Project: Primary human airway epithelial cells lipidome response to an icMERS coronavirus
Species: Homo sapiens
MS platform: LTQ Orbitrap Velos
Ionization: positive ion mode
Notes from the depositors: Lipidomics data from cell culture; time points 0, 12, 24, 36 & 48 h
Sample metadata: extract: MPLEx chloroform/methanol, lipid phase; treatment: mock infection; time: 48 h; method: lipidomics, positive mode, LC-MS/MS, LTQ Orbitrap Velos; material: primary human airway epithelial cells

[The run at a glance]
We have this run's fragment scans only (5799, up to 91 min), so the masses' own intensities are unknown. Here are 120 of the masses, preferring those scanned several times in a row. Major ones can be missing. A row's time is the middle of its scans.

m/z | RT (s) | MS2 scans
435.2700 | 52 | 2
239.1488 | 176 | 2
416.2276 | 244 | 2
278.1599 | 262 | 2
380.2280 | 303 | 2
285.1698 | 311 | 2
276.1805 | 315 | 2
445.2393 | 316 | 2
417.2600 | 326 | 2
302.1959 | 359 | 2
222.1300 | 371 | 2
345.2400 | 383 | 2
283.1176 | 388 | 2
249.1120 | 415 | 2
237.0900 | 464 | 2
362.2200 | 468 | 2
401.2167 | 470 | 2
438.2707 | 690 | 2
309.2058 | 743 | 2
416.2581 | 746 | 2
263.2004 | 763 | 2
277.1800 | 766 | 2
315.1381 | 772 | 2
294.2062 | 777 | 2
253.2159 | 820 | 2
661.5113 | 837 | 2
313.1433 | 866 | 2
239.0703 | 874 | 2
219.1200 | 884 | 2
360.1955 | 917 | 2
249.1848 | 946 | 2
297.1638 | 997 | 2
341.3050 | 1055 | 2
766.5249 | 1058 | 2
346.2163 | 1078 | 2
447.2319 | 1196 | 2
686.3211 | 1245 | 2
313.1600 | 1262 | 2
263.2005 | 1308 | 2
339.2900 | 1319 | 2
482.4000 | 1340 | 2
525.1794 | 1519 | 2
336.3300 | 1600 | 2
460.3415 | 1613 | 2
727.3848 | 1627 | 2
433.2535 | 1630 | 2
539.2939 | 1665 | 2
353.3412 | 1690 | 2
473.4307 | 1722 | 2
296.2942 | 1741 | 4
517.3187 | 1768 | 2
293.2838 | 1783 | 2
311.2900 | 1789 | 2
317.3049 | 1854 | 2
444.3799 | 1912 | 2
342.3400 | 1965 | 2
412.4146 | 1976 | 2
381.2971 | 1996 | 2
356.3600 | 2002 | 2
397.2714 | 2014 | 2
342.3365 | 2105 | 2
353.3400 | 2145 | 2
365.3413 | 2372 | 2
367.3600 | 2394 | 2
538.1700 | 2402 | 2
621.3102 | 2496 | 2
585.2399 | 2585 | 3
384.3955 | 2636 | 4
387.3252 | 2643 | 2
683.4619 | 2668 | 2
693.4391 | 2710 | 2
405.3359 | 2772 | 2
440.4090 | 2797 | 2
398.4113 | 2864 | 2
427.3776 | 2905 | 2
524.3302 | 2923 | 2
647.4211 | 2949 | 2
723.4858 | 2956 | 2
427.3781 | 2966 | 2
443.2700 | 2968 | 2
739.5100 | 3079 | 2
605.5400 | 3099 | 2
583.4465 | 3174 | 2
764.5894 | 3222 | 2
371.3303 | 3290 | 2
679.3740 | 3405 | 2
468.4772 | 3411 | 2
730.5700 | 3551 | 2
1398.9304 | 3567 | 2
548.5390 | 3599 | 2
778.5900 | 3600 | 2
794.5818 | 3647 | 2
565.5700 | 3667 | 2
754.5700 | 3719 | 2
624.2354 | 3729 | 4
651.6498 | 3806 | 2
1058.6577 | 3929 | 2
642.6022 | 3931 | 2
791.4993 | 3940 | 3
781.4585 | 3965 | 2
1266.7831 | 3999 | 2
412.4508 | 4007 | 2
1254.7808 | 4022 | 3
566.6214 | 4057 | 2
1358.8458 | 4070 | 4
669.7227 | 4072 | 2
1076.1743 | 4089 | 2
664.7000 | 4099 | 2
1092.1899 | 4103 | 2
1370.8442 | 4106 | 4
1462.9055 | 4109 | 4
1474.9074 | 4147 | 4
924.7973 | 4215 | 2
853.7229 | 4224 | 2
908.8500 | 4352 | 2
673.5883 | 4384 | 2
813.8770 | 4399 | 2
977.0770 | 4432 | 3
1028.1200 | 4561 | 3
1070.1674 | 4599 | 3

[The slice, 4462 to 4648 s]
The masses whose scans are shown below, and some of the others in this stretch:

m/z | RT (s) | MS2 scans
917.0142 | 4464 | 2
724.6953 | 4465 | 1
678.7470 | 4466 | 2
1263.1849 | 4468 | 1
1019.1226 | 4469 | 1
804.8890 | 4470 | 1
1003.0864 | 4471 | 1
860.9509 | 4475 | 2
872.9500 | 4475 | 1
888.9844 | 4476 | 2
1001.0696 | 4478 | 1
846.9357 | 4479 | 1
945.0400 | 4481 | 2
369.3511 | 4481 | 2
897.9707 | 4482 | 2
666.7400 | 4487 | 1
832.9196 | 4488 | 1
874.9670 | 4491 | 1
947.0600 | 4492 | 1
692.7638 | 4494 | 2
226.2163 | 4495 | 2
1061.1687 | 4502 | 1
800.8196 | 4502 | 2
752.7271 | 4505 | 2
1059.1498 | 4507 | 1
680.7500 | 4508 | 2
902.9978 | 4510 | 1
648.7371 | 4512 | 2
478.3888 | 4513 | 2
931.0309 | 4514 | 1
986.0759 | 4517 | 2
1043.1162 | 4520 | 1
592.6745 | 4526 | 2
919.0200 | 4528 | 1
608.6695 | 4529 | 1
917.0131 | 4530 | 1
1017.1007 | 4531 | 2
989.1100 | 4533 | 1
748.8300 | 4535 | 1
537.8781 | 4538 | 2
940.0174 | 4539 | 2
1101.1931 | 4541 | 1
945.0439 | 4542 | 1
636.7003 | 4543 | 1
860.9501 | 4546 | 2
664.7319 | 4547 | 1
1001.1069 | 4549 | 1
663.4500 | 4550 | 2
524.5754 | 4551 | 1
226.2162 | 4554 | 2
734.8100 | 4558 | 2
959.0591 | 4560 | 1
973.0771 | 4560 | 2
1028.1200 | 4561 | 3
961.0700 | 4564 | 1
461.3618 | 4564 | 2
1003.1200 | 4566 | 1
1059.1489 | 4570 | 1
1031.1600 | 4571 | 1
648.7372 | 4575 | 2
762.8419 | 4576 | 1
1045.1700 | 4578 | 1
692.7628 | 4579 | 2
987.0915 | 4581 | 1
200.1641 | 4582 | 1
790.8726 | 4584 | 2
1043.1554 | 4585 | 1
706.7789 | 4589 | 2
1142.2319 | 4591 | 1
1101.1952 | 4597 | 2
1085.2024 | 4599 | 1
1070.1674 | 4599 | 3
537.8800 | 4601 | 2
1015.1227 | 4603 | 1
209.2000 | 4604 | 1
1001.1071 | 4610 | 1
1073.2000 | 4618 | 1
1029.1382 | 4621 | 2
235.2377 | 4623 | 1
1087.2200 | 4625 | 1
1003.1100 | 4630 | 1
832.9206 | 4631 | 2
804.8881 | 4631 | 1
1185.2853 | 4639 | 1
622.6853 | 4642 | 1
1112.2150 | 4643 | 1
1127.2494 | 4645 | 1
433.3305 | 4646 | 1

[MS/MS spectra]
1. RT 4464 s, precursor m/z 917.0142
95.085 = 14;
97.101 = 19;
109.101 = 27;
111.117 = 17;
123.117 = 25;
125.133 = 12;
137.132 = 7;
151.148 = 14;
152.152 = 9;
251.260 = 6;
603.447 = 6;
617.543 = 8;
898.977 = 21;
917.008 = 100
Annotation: By mass alone: 151.148 C11H19+, 137.132 C10H17+, 125.133 C9H17+, 123.117 C9H15+, 111.117 C8H15+, 109.101 C8H13+, 97.101 C7H13+, 95.085 C7H11+. Formula: undetermined. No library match.

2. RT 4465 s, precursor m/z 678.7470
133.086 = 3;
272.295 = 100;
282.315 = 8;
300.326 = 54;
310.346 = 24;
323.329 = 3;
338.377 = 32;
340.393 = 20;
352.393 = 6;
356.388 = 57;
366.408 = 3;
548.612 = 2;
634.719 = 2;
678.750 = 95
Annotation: Tentative formulas, best first: C46H96NO+, score 0.55. If C46H96NO+: fragment formulas: 356.388 C23H50NO+, 352.393 C24H50N+, 340.393 C23H50N+, 338.377 C23H48N+, 310.346 C21H44N+, 300.326 C19H42NO+, 282.315 C19H40N+, 272.295 C17H38NO+. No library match.

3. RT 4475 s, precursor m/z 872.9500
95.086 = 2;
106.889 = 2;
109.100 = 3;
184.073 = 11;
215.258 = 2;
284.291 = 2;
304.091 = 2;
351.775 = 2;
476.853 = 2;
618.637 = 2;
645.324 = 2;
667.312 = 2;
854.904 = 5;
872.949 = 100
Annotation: By mass alone: 109.100 C8H13+, 95.086 C7H11+. Formula: undetermined. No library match.

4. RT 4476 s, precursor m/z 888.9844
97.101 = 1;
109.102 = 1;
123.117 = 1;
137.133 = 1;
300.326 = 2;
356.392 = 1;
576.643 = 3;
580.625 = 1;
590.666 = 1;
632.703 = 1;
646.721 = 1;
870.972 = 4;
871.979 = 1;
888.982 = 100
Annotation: Losses from the precursor: H2O to 870.972. By mass alone: 137.133 C10H17+, 123.117 C9H15+, 109.102 C8H13+, 97.101 C7H13+. Formula: undetermined. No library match.

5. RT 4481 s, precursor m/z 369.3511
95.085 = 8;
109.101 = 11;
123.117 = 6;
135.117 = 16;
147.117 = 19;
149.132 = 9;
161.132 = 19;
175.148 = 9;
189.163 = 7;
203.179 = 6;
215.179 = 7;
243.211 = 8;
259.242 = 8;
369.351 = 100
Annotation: The ion is C27H45+. Confidence 1.00. Class: Steroids and steroid derivatives.
Peak assignments: 369.351 C27H45+ precursor; 259.242 C19H31+; 243.211 C18H27+; 215.179 C16H23+; 203.179 C15H23+; 189.163 C14H21+; 175.148 C13H19+; 161.132 C12H17+; 149.132 C11H17+; 147.117 C11H15+; 135.117 C10H15+; 123.117 C9H15+; 109.101 C8H13+; 95.085 C7H11+

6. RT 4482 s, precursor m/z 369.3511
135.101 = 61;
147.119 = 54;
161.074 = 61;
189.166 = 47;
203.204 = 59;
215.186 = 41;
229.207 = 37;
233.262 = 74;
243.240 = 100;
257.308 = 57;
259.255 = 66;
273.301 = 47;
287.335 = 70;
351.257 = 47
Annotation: The ion is C27H45+. This scan alone may not settle the call. Much of the strong signal is not assigned to this ion.

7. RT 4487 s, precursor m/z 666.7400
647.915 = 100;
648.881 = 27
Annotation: Reads as inorganic or metal-containing ion. Confidence 0.80.

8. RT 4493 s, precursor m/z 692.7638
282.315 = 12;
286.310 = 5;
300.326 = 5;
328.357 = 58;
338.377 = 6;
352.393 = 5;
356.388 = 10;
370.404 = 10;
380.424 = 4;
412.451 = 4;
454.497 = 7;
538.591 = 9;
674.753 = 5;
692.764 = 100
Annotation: Tentative formulas, best first: C47H98NO+, score 0.69. If C47H98NO+: assigned product ions: 674.753 C47H96N+, 538.591 C36H76NO+, 454.497 C30H64NO+, 412.451 C27H58NO+, 380.424 C26H54N+, 370.404 C24H52NO+, 356.388 C23H50NO+, 352.393 C24H50N+, 338.377 C23H48N+, 328.357 C21H46NO+, 300.326 C19H42NO+, 286.310 C18H40NO+, 282.315 C19H40N+. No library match.

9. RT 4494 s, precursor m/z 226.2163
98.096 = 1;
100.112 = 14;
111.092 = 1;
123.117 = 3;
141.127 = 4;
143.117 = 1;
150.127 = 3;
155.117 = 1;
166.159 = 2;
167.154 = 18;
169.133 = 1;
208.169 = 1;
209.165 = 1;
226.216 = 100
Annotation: Ion formula probably C14H28NO+. This spectrum alone may not be enough to confirm it. Confidence 0.84.
Peak assignments: 226.216 C14H28NO+ precursor; 166.159 C11H20N+ loss of C3H8O; 141.127 C9H17O+ loss of C5H11N; 123.117 C9H15+; 100.112 C6H14N+; 98.096 C6H12N+

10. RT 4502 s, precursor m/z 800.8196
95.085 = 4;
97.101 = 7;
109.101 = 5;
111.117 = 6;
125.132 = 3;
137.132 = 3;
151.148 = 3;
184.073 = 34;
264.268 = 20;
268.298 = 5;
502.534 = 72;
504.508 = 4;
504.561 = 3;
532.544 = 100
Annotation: By mass alone: 111.117 C8H15+, 109.101 C8H13+, 97.101 C7H13+. Formula: undetermined. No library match.

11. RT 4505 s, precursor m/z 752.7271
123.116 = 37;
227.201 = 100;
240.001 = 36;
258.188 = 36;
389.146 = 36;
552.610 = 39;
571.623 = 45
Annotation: Probably CE 24:1, C51H90O2, as [M+NH4]+.

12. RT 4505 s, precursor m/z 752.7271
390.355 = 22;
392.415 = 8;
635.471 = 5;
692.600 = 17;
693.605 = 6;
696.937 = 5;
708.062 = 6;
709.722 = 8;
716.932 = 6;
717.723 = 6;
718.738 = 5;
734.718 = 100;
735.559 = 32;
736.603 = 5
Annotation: The ion is C51H94NO2+. Confidence 0.92.
Peak assignments: 734.718 C51H92NO+ loss of H2O; 709.722 C50H93O+ loss of HNCO

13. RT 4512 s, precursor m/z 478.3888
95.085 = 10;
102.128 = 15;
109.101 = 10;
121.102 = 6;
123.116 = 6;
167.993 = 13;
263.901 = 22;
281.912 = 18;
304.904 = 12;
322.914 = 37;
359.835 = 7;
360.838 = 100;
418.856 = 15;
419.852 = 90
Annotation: Ion formula probably C29H52NO4+. This scan alone may not settle the call. Much of the strong signal is not assigned to this ion.

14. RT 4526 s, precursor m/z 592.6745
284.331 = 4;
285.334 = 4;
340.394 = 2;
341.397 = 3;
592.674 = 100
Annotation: The ion is C41H86N+.

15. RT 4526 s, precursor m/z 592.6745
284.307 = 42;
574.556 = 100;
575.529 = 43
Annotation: Ion formula probably C41H86N+. This scan alone may not settle the call.

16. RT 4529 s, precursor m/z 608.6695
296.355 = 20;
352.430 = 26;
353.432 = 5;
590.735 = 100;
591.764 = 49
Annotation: Ion formula probably C41H86NO+.

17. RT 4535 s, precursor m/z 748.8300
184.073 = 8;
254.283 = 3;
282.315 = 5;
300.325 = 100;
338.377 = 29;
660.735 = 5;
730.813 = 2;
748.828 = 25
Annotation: Tentative formulas, best first: C51H106NO+, score 0.43. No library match.

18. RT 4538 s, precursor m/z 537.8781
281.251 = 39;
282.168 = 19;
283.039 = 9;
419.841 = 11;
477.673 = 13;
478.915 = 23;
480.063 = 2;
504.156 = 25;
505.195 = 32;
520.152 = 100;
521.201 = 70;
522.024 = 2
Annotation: Reads as inorganic or metal-containing ion. This scan alone may not settle the call. Confidence 0.78.

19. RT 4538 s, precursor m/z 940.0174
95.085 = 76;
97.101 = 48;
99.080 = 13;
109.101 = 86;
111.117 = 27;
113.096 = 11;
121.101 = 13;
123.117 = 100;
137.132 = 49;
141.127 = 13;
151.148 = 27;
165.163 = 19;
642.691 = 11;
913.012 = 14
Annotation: By mass alone: 165.163 C12H21+, 151.148 C11H19+, 137.132 C10H17+, 123.117 C9H15+, 121.101 C9H13+, 111.117 C8H15+, 109.101 C8H13+, 97.101 C7H13+, 95.085 C7H11+. Formula: undetermined. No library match.

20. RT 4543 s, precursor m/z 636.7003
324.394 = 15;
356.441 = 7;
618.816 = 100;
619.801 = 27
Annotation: Reads as inorganic or metal-containing ion. Confidence 0.80.

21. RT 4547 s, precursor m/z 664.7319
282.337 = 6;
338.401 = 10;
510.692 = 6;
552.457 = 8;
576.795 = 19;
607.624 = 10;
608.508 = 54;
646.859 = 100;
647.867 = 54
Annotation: Reads as inorganic or metal-containing ion. Confidence 0.80.

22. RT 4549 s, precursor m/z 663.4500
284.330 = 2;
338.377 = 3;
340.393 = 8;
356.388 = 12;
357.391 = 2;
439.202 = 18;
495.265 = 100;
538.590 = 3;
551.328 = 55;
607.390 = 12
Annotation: Neutral formula C42H63O4P ([M+H]+); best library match Tris(2,4-di-tert-butylphenyl)phosphate, SMILES CC(C)(C)c1ccc(OP(=O)(Oc2ccc(C(C)(C)C)cc2C(C)(C)C)Oc2ccc(C(C)(C)C)cc2C(C)(C)C)c(C(C)(C)C)c1. (Organic acids and derivatives / Organic phosphoric acids and derivatives).
Peak assignments: 607.390 C38H56O4P+ loss of C4H8; 551.328 C34H48O4P+; 495.265 C30H40O4P+; 439.202 C26H32O4P+

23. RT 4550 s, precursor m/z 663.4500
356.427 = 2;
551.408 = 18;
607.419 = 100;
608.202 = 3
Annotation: The ion is C42H64O4P+. This scan alone may not settle the call. Much of the strong signal is not assigned to this ion.

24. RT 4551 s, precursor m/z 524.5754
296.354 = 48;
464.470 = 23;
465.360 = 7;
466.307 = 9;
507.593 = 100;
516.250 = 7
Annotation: Ion formula probably C35H74NO+.

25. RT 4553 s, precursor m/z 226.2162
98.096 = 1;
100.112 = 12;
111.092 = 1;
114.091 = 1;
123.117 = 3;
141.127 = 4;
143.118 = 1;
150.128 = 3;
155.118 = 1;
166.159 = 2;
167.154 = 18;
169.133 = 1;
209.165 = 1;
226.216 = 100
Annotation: Ion formula probably C14H28NO+. This spectrum alone may not be enough to confirm it.

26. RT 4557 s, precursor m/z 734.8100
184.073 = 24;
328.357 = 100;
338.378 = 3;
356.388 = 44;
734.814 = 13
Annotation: Tentative formulas, best first: C50H104NO+, score 0.66. If C50H104NO+: assigned product ions: 356.388 C23H50NO+, 328.357 C21H46NO+. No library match.

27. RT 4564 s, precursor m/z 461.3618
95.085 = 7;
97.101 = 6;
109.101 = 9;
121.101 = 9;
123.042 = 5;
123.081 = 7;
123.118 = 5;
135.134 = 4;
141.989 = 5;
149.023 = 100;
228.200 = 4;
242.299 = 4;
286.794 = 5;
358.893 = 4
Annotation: Likely formula C29H48O4 ([M+H]+, ion C29H49O4+). Confidence 0.88. Class: Benzene and substituted derivatives.
Ranked candidates for C29H48O4 [M+H]+: 1-O-decyl 2-O-undecyl benzene-1,2-dicarboxylate, CCCCCCCCCCCOC(=O)c1ccccc1C(=O)OCCCCCCCCCC (0.19); 2-henicosoxycarbonylbenzoic acid, CCCCCCCCCCCCCCCCCCCCCOC(=O)c1ccccc1C(=O)O (0.07); 1-O-decyl 2-O-(9-methyldecyl) benzene-1,2-dicarboxylate, CCCCCCCCCCOC(=O)c1ccccc1C(=O)OCCCCCCCCC(C)C (0.03); something else (0.71)
Peak assignments: 149.023 C8H5O3+; 123.081 C8H11O+; 121.101 C9H13+; 109.101 C8H13+; 97.101 C7H13+; 95.085 C7H11+

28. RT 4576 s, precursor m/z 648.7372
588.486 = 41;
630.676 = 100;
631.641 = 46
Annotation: Ion formula probably C45H94N+.

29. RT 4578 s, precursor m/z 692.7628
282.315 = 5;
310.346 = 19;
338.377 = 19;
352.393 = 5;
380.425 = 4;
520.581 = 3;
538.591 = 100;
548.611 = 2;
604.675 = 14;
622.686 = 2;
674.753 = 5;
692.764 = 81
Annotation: Reads as inorganic or metal-containing ion. This scan alone may not settle the call. Confidence 0.78.

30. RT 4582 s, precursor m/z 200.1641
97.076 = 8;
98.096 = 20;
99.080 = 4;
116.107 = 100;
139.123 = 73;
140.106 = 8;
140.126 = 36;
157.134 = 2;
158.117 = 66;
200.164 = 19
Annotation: Likely formula C11H21NO2 ([M+H]+, ion C11H22NO2+). Confidence 0.74.
Peak assignments: 200.164 C11H22NO2+ precursor; 158.117 C8H16NO2+ loss of C3H6; 140.106 C8H14NO+ loss of C3H8O; 116.107 C6H14NO+ loss of C5H8O; 99.080 C6H11O+; 98.096 C6H12N+

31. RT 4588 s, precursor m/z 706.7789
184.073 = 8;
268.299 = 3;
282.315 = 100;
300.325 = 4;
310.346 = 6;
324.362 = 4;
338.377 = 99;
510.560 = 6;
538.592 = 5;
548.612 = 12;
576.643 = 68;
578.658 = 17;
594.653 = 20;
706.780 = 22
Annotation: Ion formula probably C48H100NO+. Confidence 0.67.
Peak assignments: 706.780 C48H100NO+ precursor; 594.653 C40H84NO+; 578.658 C40H84N+; 576.643 C40H82N+; 548.612 C38H78N+; 538.592 C36H76NO+; 510.560 C34H72NO+; 338.377 C23H48N+; 310.346 C21H44N+; 300.325 C19H42NO+; 282.315 C19H40N+

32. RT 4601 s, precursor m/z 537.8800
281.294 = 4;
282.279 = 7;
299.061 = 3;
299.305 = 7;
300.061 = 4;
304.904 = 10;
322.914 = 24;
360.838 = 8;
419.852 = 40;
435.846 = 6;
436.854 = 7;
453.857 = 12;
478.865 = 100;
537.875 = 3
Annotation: Reads as inorganic or metal-containing ion. Confidence 0.80.

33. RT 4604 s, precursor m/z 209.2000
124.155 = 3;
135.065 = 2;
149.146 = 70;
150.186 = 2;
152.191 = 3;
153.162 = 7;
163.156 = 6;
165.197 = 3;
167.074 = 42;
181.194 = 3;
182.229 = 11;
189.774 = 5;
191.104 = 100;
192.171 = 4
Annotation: Ion formula probably C13H25N2+. This scan alone may not settle the call. Much of the strong signal is not assigned to this ion.

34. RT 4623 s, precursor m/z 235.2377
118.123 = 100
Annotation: The ion is C12H31N2O2+. Confidence 0.97.
Peak assignments: 118.123 C6H16NO+

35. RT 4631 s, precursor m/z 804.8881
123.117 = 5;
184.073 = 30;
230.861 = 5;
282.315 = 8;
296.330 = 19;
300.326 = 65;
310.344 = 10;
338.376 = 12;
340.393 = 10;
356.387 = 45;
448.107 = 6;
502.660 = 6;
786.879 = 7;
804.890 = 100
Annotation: Losses from the precursor: H2O to 786.879. By mass alone: 123.117 C9H15+. Formula: undetermined. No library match.

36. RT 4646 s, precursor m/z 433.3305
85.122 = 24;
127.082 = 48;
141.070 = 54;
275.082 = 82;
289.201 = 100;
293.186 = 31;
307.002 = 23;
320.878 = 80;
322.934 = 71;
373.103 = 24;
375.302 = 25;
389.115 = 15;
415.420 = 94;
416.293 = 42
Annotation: Ion formula probably C27H45O4+. Much of the strong signal is not assigned to this ion.

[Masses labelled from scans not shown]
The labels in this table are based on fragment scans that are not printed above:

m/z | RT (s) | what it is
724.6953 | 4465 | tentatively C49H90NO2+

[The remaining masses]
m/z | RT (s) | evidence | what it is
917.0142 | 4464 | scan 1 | unlabelled
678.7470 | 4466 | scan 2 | unlabelled
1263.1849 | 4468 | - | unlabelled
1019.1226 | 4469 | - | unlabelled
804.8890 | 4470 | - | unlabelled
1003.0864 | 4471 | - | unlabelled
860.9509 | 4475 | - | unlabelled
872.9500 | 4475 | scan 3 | unlabelled
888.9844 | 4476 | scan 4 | unlabelled
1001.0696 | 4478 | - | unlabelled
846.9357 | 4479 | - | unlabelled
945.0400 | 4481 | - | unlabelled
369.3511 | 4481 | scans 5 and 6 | C27H45+
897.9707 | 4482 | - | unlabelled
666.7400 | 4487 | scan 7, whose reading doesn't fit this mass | unlabelled
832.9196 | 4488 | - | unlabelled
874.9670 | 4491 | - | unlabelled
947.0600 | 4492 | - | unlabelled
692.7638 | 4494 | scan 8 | unlabelled
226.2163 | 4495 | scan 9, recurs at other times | tentatively C14H28NO+ (perhaps background, or a peak's tail)
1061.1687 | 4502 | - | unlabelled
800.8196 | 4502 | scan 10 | unlabelled
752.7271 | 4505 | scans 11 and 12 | likely CE 24:1, C51H90O2 [M+NH4]+
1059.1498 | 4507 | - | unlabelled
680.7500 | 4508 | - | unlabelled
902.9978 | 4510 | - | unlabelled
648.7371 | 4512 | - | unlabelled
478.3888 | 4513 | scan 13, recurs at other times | tentatively C29H52NO4+ (the spectrum may be mixed) (perhaps background, or a peak's tail)
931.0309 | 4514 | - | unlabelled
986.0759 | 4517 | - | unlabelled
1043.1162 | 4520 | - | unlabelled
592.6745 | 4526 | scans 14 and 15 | probably C41H86N+
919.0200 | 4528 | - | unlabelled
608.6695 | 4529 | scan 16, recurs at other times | tentatively C41H86NO+ (perhaps background, or a peak's tail)
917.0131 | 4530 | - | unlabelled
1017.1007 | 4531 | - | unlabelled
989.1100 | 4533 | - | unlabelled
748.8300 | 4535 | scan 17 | unlabelled
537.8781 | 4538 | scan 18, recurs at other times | probably an inorganic or metal-containing ion (perhaps background, or a peak's tail)
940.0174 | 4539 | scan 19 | unlabelled
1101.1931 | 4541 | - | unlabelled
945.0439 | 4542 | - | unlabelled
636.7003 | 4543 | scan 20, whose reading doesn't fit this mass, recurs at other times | unlabelled (perhaps background, or a peak's tail)
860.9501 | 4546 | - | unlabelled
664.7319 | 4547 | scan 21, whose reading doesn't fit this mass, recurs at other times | unlabelled (perhaps background, or a peak's tail)
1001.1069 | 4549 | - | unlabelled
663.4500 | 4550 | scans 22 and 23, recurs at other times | putatively Tris(2,4-di-tert-butylphenyl)phosphate, C42H63O4P [M+H]+, usually a lab contaminant (perhaps background, or a peak's tail)
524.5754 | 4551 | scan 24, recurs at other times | tentatively C35H74NO+ (perhaps background, or a peak's tail)
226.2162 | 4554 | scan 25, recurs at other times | tentatively C14H28NO+ (perhaps background, or a peak's tail)
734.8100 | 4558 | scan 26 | unlabelled
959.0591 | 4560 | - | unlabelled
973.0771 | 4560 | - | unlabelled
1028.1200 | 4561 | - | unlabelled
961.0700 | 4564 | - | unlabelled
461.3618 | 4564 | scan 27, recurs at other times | probably C29H48O4 [M+H]+ (perhaps background, or a peak's tail)
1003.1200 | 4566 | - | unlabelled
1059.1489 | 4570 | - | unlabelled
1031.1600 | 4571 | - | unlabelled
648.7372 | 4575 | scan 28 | tentatively C45H94N+
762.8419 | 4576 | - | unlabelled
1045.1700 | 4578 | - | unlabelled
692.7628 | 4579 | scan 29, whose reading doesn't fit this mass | unlabelled
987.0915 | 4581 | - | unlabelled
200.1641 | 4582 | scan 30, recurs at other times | probably C11H21NO2 [M+H]+ (perhaps background, or a peak's tail)
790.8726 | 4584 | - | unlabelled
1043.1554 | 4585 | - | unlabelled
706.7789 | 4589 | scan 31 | tentatively C48H100NO+
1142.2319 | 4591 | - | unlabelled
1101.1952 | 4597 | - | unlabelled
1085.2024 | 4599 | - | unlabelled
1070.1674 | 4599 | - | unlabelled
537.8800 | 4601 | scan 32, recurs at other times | probably an inorganic or metal-containing ion (perhaps background, or a peak's tail)
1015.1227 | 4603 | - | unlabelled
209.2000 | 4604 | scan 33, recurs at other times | tentatively C13H25N2+ (the spectrum may be mixed) (perhaps background, or a peak's tail)
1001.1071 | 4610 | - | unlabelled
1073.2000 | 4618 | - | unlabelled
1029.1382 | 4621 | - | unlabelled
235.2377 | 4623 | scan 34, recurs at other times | C12H31N2O2+ (perhaps background, or a peak's tail)
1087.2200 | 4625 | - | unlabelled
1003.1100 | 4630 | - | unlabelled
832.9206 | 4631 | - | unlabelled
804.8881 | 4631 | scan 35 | unlabelled
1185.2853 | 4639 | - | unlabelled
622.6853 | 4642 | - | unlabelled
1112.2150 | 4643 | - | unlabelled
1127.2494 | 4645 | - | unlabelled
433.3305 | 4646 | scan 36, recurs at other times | tentatively C27H45O4+ (the spectrum may be mixed) (perhaps background, or a peak's tail)